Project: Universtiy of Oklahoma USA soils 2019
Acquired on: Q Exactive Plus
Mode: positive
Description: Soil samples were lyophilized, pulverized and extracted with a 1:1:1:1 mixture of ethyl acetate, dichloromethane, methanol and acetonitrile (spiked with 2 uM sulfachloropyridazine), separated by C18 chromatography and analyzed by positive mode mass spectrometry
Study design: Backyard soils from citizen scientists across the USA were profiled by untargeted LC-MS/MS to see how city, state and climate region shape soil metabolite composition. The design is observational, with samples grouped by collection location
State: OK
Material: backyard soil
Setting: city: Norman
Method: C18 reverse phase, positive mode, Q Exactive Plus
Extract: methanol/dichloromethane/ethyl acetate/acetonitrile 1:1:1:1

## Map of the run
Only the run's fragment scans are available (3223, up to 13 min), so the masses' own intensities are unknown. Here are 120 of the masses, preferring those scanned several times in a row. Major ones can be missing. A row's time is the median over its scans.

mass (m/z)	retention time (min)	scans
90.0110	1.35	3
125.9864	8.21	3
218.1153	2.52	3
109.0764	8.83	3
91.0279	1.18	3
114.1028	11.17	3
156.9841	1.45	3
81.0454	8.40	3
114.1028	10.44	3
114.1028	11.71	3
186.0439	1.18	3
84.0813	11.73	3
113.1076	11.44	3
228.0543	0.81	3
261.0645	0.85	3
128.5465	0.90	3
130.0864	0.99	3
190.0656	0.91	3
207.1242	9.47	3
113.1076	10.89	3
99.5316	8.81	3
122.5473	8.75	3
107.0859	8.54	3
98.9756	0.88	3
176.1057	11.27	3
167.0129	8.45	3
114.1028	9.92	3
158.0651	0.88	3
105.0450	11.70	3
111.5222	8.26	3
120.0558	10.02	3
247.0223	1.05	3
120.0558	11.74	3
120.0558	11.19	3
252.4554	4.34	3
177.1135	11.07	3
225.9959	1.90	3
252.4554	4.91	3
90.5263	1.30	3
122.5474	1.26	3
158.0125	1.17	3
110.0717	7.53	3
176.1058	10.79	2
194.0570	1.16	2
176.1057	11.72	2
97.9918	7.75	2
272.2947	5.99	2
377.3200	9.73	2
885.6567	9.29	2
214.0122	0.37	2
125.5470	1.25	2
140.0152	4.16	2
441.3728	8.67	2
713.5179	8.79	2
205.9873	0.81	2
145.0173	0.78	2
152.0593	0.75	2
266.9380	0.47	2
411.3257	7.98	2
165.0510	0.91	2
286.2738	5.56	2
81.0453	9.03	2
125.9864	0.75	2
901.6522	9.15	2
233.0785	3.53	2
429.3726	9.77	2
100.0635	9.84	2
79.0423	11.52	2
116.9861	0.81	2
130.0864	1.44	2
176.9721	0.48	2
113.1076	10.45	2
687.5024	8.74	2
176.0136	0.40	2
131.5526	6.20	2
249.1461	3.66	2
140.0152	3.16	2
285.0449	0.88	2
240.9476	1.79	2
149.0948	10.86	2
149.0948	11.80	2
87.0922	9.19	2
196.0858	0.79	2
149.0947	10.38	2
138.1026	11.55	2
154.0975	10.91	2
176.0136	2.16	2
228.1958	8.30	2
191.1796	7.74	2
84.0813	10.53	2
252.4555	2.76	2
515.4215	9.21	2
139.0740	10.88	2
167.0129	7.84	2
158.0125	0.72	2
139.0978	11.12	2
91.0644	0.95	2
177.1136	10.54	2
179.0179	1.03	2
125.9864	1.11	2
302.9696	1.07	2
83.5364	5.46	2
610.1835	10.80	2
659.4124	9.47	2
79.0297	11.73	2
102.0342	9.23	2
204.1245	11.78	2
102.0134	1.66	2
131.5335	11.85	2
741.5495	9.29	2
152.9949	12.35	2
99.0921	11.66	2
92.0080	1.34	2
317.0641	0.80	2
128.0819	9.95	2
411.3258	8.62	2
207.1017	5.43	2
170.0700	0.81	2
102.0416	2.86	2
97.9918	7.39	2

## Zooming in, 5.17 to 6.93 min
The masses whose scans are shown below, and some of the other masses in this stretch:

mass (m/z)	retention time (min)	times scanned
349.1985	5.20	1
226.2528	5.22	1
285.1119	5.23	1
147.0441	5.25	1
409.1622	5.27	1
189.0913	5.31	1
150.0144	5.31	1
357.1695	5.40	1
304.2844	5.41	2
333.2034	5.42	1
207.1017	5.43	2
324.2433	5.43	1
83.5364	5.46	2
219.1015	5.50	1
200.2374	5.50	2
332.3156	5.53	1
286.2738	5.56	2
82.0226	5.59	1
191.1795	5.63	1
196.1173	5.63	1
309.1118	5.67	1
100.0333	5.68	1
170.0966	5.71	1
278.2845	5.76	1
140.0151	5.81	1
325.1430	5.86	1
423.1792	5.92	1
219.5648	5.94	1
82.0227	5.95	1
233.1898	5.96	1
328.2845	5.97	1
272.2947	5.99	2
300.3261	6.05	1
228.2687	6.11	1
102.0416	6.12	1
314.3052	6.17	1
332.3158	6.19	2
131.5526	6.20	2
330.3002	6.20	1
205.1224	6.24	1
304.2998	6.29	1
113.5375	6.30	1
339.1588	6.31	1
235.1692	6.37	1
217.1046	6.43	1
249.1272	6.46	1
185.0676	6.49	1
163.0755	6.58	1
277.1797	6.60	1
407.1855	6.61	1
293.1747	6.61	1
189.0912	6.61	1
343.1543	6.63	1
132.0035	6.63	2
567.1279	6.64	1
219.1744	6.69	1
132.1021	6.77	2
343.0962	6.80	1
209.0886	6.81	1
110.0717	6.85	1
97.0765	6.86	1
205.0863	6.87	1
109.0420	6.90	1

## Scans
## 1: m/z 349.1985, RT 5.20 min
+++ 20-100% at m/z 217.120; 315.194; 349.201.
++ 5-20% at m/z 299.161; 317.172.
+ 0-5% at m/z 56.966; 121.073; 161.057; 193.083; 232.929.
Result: Likely formula C18H30O5 ([M+Na]+, ion C18H30NaO5+). (p = 0.75).
Fragment ions: 349.201 precursor; 217.120 C12H18NaO2+; 193.083 C9H14NaO3+

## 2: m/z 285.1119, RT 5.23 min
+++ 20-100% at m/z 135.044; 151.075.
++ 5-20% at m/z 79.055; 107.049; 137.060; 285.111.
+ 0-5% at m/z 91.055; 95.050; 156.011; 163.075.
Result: The ion is C17H17O4+. (p = 0.97).
Fragment ions: 285.111 precursor; 163.075 C10H11O2+; 151.075 C9H11O2+; 137.060 C8H9O2+; 135.044 C8H7O2+; 107.049 C7H7O+; 95.050 C6H7O+; 79.055 C6H7+

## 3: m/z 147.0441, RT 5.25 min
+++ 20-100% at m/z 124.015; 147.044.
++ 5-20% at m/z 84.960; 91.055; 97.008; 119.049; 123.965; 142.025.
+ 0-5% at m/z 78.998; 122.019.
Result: The ion is C9H7O2+. Much of the strong signal is not assigned to this ion.

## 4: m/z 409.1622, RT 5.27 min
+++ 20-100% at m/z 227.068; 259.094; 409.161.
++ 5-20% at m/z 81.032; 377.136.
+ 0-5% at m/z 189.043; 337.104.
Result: Ion formula probably C22H26NaO6+. (p = 0.71).
Fragment ions: 409.161 precursor; 377.136 C21H22NaO5+ (loss of CH4O); 227.068 C12H12NaO3+; 81.032 C3H6NaO+

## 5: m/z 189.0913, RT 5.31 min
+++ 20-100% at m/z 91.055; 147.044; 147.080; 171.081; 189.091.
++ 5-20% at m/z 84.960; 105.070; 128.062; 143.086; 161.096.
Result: The ion is C12H13O2+. (p = 1.00).
Fragment ions: 189.091 precursor; 171.081 C12H11O+ (loss of H2O); 161.096 C11H13O+ (loss of CO); 147.080 C10H11O+ (loss of C2H2O); 147.044 C9H7O2+ (loss of C3H6); 143.086 C11H11+ (loss of CH2O2); 128.062 C10H8+•; 105.070 C8H9+ (loss of C4H4O2); 91.055 C7H7+ (loss of C5H6O2)

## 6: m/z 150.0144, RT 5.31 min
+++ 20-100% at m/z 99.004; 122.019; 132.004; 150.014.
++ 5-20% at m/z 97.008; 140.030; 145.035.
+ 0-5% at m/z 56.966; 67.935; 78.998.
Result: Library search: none. No formula scored well. Neutral losses: H2O to 132.004, CO to 122.019.

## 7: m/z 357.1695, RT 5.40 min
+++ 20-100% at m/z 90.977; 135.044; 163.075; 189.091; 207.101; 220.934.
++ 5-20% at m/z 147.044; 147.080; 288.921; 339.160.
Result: The ion is C21H25O5+. (p = 0.92).
Fragment ions: 339.160 C21H23O4+ (loss of H2O); 207.101 C12H15O3+; 189.091 C12H13O2+; 163.075 C10H11O2+; 147.080 C10H11O+; 147.044 C9H7O2+; 135.044 C8H7O2+

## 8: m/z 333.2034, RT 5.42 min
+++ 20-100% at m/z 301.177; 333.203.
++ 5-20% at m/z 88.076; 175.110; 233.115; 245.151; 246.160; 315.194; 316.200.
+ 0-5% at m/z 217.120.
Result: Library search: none. No formula scored well. Neutral losses: H2O to 315.194, CH4O to 301.177. Low-mass fragments fit 88.076 C4H10NO+.

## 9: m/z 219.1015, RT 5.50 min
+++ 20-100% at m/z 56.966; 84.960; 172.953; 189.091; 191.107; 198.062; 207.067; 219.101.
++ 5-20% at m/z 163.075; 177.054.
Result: The ion is C13H15O3+.

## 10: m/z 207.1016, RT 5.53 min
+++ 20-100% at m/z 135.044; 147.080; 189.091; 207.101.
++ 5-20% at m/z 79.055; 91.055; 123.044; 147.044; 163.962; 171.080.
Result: The ion is C12H15O3+. (p = 1.00).
Fragment ions: 207.101 precursor; 189.091 C12H13O2+ (loss of H2O); 171.080 C12H11O+ (loss of 2 H2O); 147.080 C10H11O+ (loss of C2H4O2); 147.044 C9H7O2+ (loss of C3H8O); 135.044 C8H7O2+ (loss of C4H8O); 123.044 C7H7O2+ (loss of C5H8O); 91.055 C7H7+; 79.055 C6H7+

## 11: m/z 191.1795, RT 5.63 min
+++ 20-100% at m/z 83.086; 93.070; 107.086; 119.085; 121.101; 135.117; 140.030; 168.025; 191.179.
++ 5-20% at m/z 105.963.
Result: The ion is C14H23+. (p = 1.00).
Fragment ions: 191.179 precursor; 135.117 C10H15+ (loss of C4H8); 121.101 C9H13+ (loss of C5H10); 119.085 C9H11+ (loss of C5H12); 107.086 C8H11+ (loss of C6H12); 93.070 C7H9+ (loss of C7H14); 83.086 C6H11+

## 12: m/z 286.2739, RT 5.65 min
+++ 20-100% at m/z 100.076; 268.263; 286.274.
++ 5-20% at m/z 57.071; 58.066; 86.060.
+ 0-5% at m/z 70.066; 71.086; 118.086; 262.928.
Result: Likely formula C17H35NO2 ([M+H]+, ion C17H36NO2+). (p = 0.90).
Fragment ions: 286.274 precursor; 268.263 C17H34NO+ (loss of H2O); 100.076 C5H10NO+; 86.060 C4H8NO+; 70.066 C4H8N+; 58.066 C3H8N+; 57.071 C4H9+

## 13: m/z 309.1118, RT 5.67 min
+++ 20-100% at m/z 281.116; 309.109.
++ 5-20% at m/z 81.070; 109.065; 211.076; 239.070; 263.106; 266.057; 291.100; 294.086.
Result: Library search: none. No formula scored well. Neutral losses: CH2O2 to 263.106. Low-mass fragments fit 109.065 C7H9O+, 81.070 C6H9+.

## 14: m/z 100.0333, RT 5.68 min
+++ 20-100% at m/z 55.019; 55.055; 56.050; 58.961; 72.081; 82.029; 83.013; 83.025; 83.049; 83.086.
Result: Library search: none. No formula scored well.

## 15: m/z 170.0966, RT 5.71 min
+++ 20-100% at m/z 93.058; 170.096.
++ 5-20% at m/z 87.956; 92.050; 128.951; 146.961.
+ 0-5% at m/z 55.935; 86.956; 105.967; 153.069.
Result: The ion is C12H12N+. (p = 1.00). Class: Benzene and substituted derivatives.
Fragment ions: 170.096 precursor; 93.058 C6H7N+•; 92.050 C6H6N+ (loss of C6H6)

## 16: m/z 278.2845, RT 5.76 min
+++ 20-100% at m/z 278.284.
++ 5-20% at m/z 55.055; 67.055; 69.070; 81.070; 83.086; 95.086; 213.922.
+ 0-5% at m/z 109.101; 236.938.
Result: Likely formula C19H35N ([M+H]+, ion C19H36N+). (p = 0.96).
Fragment ions: 278.284 precursor; 109.101 C8H13+; 95.086 C7H11+; 83.086 C6H11+; 81.070 C6H9+; 69.070 C5H9+; 67.055 C5H7+; 55.055 C4H7+

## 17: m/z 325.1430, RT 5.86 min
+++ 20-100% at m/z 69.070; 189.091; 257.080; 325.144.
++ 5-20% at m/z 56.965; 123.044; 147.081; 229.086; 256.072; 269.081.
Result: Ion formula probably C20H21O4+. (p = 0.55).
Fragment ions: 325.144 precursor; 269.081 C16H13O4+ (loss of C4H8); 229.086 C14H13O3+ (loss of C6H8O); 189.091 C12H13O2+; 147.081 C10H11O+; 123.044 C7H7O2+; 69.070 C5H9+
Candidates for C20H20O4 [M+H]+, with the chance of each: Homoedudiol, CC(C)=CCc1cc2c(cc1O)OC1c3ccc(O)cc3OCC21 0.12; not listed 0.88

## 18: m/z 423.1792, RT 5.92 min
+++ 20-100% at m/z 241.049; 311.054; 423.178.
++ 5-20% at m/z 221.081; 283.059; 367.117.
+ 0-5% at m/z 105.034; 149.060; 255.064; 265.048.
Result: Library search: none. Ranked ion formulas (unconfirmed): C17H31N2O8S+ 0.12.

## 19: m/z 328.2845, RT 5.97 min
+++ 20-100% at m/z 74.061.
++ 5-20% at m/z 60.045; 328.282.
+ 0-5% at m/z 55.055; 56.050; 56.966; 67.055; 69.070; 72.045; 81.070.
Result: The ion is C19H38NO3+. (p = 1.00).
Fragment ions: 328.282 precursor; 74.061 C3H8NO+; 60.045 C2H6NO+

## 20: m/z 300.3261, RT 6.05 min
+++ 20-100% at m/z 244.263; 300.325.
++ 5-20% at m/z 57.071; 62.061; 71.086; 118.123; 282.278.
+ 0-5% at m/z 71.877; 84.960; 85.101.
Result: Likely formula C19H41NO ([M+H]+, ion C19H42NO+). (p = 0.94). Class: Organonitrogen compounds.
Fragment ions: 300.325 precursor; 244.263 C15H34NO+ (loss of C4H8); 118.123 C6H16NO+; 85.101 C6H13+; 71.086 C5H11+; 62.061 C2H8NO+; 57.071 C4H9+

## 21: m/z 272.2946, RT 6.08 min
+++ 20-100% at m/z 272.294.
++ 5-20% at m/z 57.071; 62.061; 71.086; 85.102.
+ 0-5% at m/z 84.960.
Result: Likely formula C17H37NO ([M+H]+, ion C17H38NO+). (p = 0.99).
Fragment ions: 272.294 precursor; 85.102 C6H13+; 71.086 C5H11+; 62.061 C2H8NO+; 57.071 C4H9+
Candidates for C17H37NO [M+H]+, with the chance of each: CCCCCCCCCCCCCC(C)NCCO (in silico) 0.12; 2-pentadecoxyethanamine, CCCCCCCCCCCCCCCOCCN 0.10; not listed 0.78

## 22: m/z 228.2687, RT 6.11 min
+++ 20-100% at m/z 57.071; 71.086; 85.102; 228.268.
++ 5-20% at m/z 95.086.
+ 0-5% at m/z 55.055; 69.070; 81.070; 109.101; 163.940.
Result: The ion is C15H34N+. (p = 1.00). Class: Organonitrogen compounds.
Fragment ions: 228.268 precursor; 85.102 C6H13+; 71.086 C5H11+; 57.071 C4H9+; 55.055 C4H7+

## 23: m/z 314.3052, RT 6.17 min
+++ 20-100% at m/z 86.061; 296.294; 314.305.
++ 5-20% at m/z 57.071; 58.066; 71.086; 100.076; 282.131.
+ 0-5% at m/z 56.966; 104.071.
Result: Likely formula C19H39NO2 ([M+H]+, ion C19H40NO2+). (p = 0.83).
Fragment ions: 314.305 precursor; 296.294 C19H38NO+ (loss of H2O); 104.071 C4H10NO2+; 100.076 C5H10NO+; 86.061 C4H8NO+; 71.086 C5H11+; 58.066 C3H8N+; 57.071 C4H9+

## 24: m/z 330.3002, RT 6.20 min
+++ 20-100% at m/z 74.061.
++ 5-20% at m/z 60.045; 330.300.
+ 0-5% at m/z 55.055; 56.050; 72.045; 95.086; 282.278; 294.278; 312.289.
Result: The ion is C19H40NO3+. (p = 1.00).
Fragment ions: 330.300 precursor; 74.061 C3H8NO+; 60.045 C2H6NO+; 56.050 C3H6N+

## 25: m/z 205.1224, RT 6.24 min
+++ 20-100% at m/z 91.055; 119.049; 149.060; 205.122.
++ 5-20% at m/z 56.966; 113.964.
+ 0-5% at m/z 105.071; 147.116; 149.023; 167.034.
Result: The ion is C13H17O2+. (p = 1.00).
Fragment ions: 205.122 precursor; 149.060 C9H9O2+ (loss of C4H8); 119.049 C8H7O+ (loss of C5H10O); 91.055 C7H7+

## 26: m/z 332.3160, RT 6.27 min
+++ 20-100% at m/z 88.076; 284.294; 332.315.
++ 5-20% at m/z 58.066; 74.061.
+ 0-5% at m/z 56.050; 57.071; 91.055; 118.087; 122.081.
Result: The ion is C19H42NO3+. (p = 0.97). Class: Organonitrogen compounds.
Fragment ions: 332.315 precursor; 284.294 C18H38NO+ (loss of CH4O2); 122.081 C4H12NO3+; 118.087 C5H12NO2+; 91.055 C7H7+; 88.076 C4H10NO+; 74.061 C3H8NO+; 58.066 C3H8N+; 57.071 C4H9+; 56.050 C3H6N+
Candidates for C19H42NO3 [M]+, with the chance of each: CCCCCCCCCCCCCCC[N+](O)(CCO)CCO (in silico) 0.14; not listed 0.86

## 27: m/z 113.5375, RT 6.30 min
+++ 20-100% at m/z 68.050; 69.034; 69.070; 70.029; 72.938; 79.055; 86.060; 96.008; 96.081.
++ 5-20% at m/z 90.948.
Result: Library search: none. No formula scored well.

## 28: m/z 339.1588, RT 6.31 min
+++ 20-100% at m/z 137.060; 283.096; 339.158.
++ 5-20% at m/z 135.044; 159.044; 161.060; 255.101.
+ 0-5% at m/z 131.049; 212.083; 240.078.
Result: Likely formula C21H22O4 ([M+H]+, ion C21H23O4+).

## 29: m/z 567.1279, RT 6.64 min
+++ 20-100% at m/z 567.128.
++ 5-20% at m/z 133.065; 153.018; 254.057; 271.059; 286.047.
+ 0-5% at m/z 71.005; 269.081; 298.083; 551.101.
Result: Ion formula probably C32H23O10+. (p = 0.58).
Fragment ions: 567.128 precursor; 298.083 C17H14O5+•; 286.047 C15H10O6+•; 269.081 C16H13O4+; 153.018 C7H5O4+; 133.065 C9H9O+

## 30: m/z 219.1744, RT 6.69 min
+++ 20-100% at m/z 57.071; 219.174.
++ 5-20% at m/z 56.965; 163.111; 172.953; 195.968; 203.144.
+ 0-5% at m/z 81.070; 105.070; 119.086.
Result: Likely formula C15H22O ([M+H]+, ion C15H23O+). (p = 0.80).
Fragment ions: 219.174 precursor; 203.144 C14H19O+ (loss of CH4); 163.111 C11H15O+ (loss of C4H8); 119.086 C9H11+; 105.070 C8H9+; 81.070 C6H9+; 57.071 C4H9+
Candidates, with the chance of each: 3,5-Di-tert-butylbenzaldehyde, CC(C)(C)c1cc(C=O)cc(C(C)(C)C)c1 as [M+H]+ 0.34; 3,5-Di-tert-butyl-4-hydroxybenzyl alcohol, CC(C)(C)c1cc(CO)cc(C(C)(C)C)c1O as [M+H-H2O]+ 0.04; not listed 0.62

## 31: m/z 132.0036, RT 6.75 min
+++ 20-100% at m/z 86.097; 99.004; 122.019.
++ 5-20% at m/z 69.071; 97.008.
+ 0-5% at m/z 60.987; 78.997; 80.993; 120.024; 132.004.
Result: Likely magnesium adduct ion: MgC4H5O2Na+. (p = 0.94)

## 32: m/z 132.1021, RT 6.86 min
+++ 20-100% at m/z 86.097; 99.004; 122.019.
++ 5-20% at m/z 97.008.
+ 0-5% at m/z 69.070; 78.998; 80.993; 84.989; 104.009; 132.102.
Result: Likely formula C6H13NO2 ([M+H]+, ion C6H14NO2+). Much of the strong signal is not assigned to this ion.

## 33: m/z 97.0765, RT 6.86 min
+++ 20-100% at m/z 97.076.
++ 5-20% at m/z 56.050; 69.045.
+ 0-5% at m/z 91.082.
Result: Ion formula probably C5H9N2+. (p = 0.68).
Fragment ions: 97.076 precursor; 69.045 C3H5N2+ (loss of C2H4); 56.050 C3H6N+ (loss of C2H3N)

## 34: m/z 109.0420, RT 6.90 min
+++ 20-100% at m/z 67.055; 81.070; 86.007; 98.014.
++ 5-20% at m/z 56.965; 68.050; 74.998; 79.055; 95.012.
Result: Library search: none. No formula scored well.

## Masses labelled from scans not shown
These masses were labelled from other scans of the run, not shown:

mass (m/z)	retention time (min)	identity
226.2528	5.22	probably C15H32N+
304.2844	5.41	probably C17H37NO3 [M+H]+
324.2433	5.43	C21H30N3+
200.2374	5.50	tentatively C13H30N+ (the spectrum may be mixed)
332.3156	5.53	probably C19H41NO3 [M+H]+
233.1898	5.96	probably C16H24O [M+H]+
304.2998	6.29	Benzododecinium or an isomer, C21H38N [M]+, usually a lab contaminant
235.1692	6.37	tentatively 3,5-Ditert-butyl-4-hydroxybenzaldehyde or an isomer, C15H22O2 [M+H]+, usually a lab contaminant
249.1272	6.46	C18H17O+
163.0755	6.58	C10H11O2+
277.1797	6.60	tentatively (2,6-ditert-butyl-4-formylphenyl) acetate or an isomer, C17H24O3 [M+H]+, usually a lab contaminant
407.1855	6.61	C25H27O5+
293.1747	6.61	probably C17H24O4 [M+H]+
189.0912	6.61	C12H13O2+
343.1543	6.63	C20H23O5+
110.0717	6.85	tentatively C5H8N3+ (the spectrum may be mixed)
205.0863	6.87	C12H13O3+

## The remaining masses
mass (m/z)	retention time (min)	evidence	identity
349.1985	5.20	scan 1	probably C18H30O5 [M+Na]+
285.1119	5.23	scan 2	C17H17O4+
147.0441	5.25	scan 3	probably C9H7O2+ (the spectrum may be mixed)
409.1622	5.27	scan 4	tentatively C22H26NaO6+
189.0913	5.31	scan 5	C12H13O2+
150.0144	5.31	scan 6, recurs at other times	unlabelled (perhaps background, or a peak's tail)
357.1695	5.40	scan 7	C21H25O5+
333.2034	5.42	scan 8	unlabelled
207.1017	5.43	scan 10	C12H15O3+
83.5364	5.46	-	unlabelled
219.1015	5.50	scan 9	probably C13H15O3+
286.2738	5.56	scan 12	probably C17H35NO2 [M+H]+
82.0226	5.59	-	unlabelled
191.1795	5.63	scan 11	C14H23+
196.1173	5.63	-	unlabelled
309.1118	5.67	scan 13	unlabelled
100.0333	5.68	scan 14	unlabelled
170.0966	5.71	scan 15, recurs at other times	C12H12N+ (perhaps background, or a peak's tail)
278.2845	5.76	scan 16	probably C19H35N [M+H]+
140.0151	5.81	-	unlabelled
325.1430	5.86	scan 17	tentatively C20H21O4+
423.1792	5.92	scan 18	unlabelled
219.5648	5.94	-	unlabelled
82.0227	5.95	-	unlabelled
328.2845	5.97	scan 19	C19H38NO3+
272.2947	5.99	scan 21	probably C17H37NO [M+H]+
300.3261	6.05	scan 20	probably C19H41NO [M+H]+
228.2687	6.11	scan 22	C15H34N+
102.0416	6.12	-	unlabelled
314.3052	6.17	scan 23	probably C19H39NO2 [M+H]+
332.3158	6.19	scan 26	C19H42NO3+
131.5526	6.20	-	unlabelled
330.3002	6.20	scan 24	C19H40NO3+
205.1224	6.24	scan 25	C13H17O2+
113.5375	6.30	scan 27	unlabelled
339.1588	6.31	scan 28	probably C21H22O4 [M+H]+
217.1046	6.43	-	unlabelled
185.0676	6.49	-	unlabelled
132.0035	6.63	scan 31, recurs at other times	probably a magnesium adduct ion (perhaps background, or a peak's tail)
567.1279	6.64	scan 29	tentatively C32H23O10+
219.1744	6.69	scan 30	probably C15H22O [M+H]+
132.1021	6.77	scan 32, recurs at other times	probably C6H13NO2 [M+H]+ (the spectrum may be mixed) (perhaps background, or a peak's tail)
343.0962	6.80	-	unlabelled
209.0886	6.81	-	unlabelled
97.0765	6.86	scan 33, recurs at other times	tentatively C5H9N2+ (perhaps background, or a peak's tail)
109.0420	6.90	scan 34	unlabelled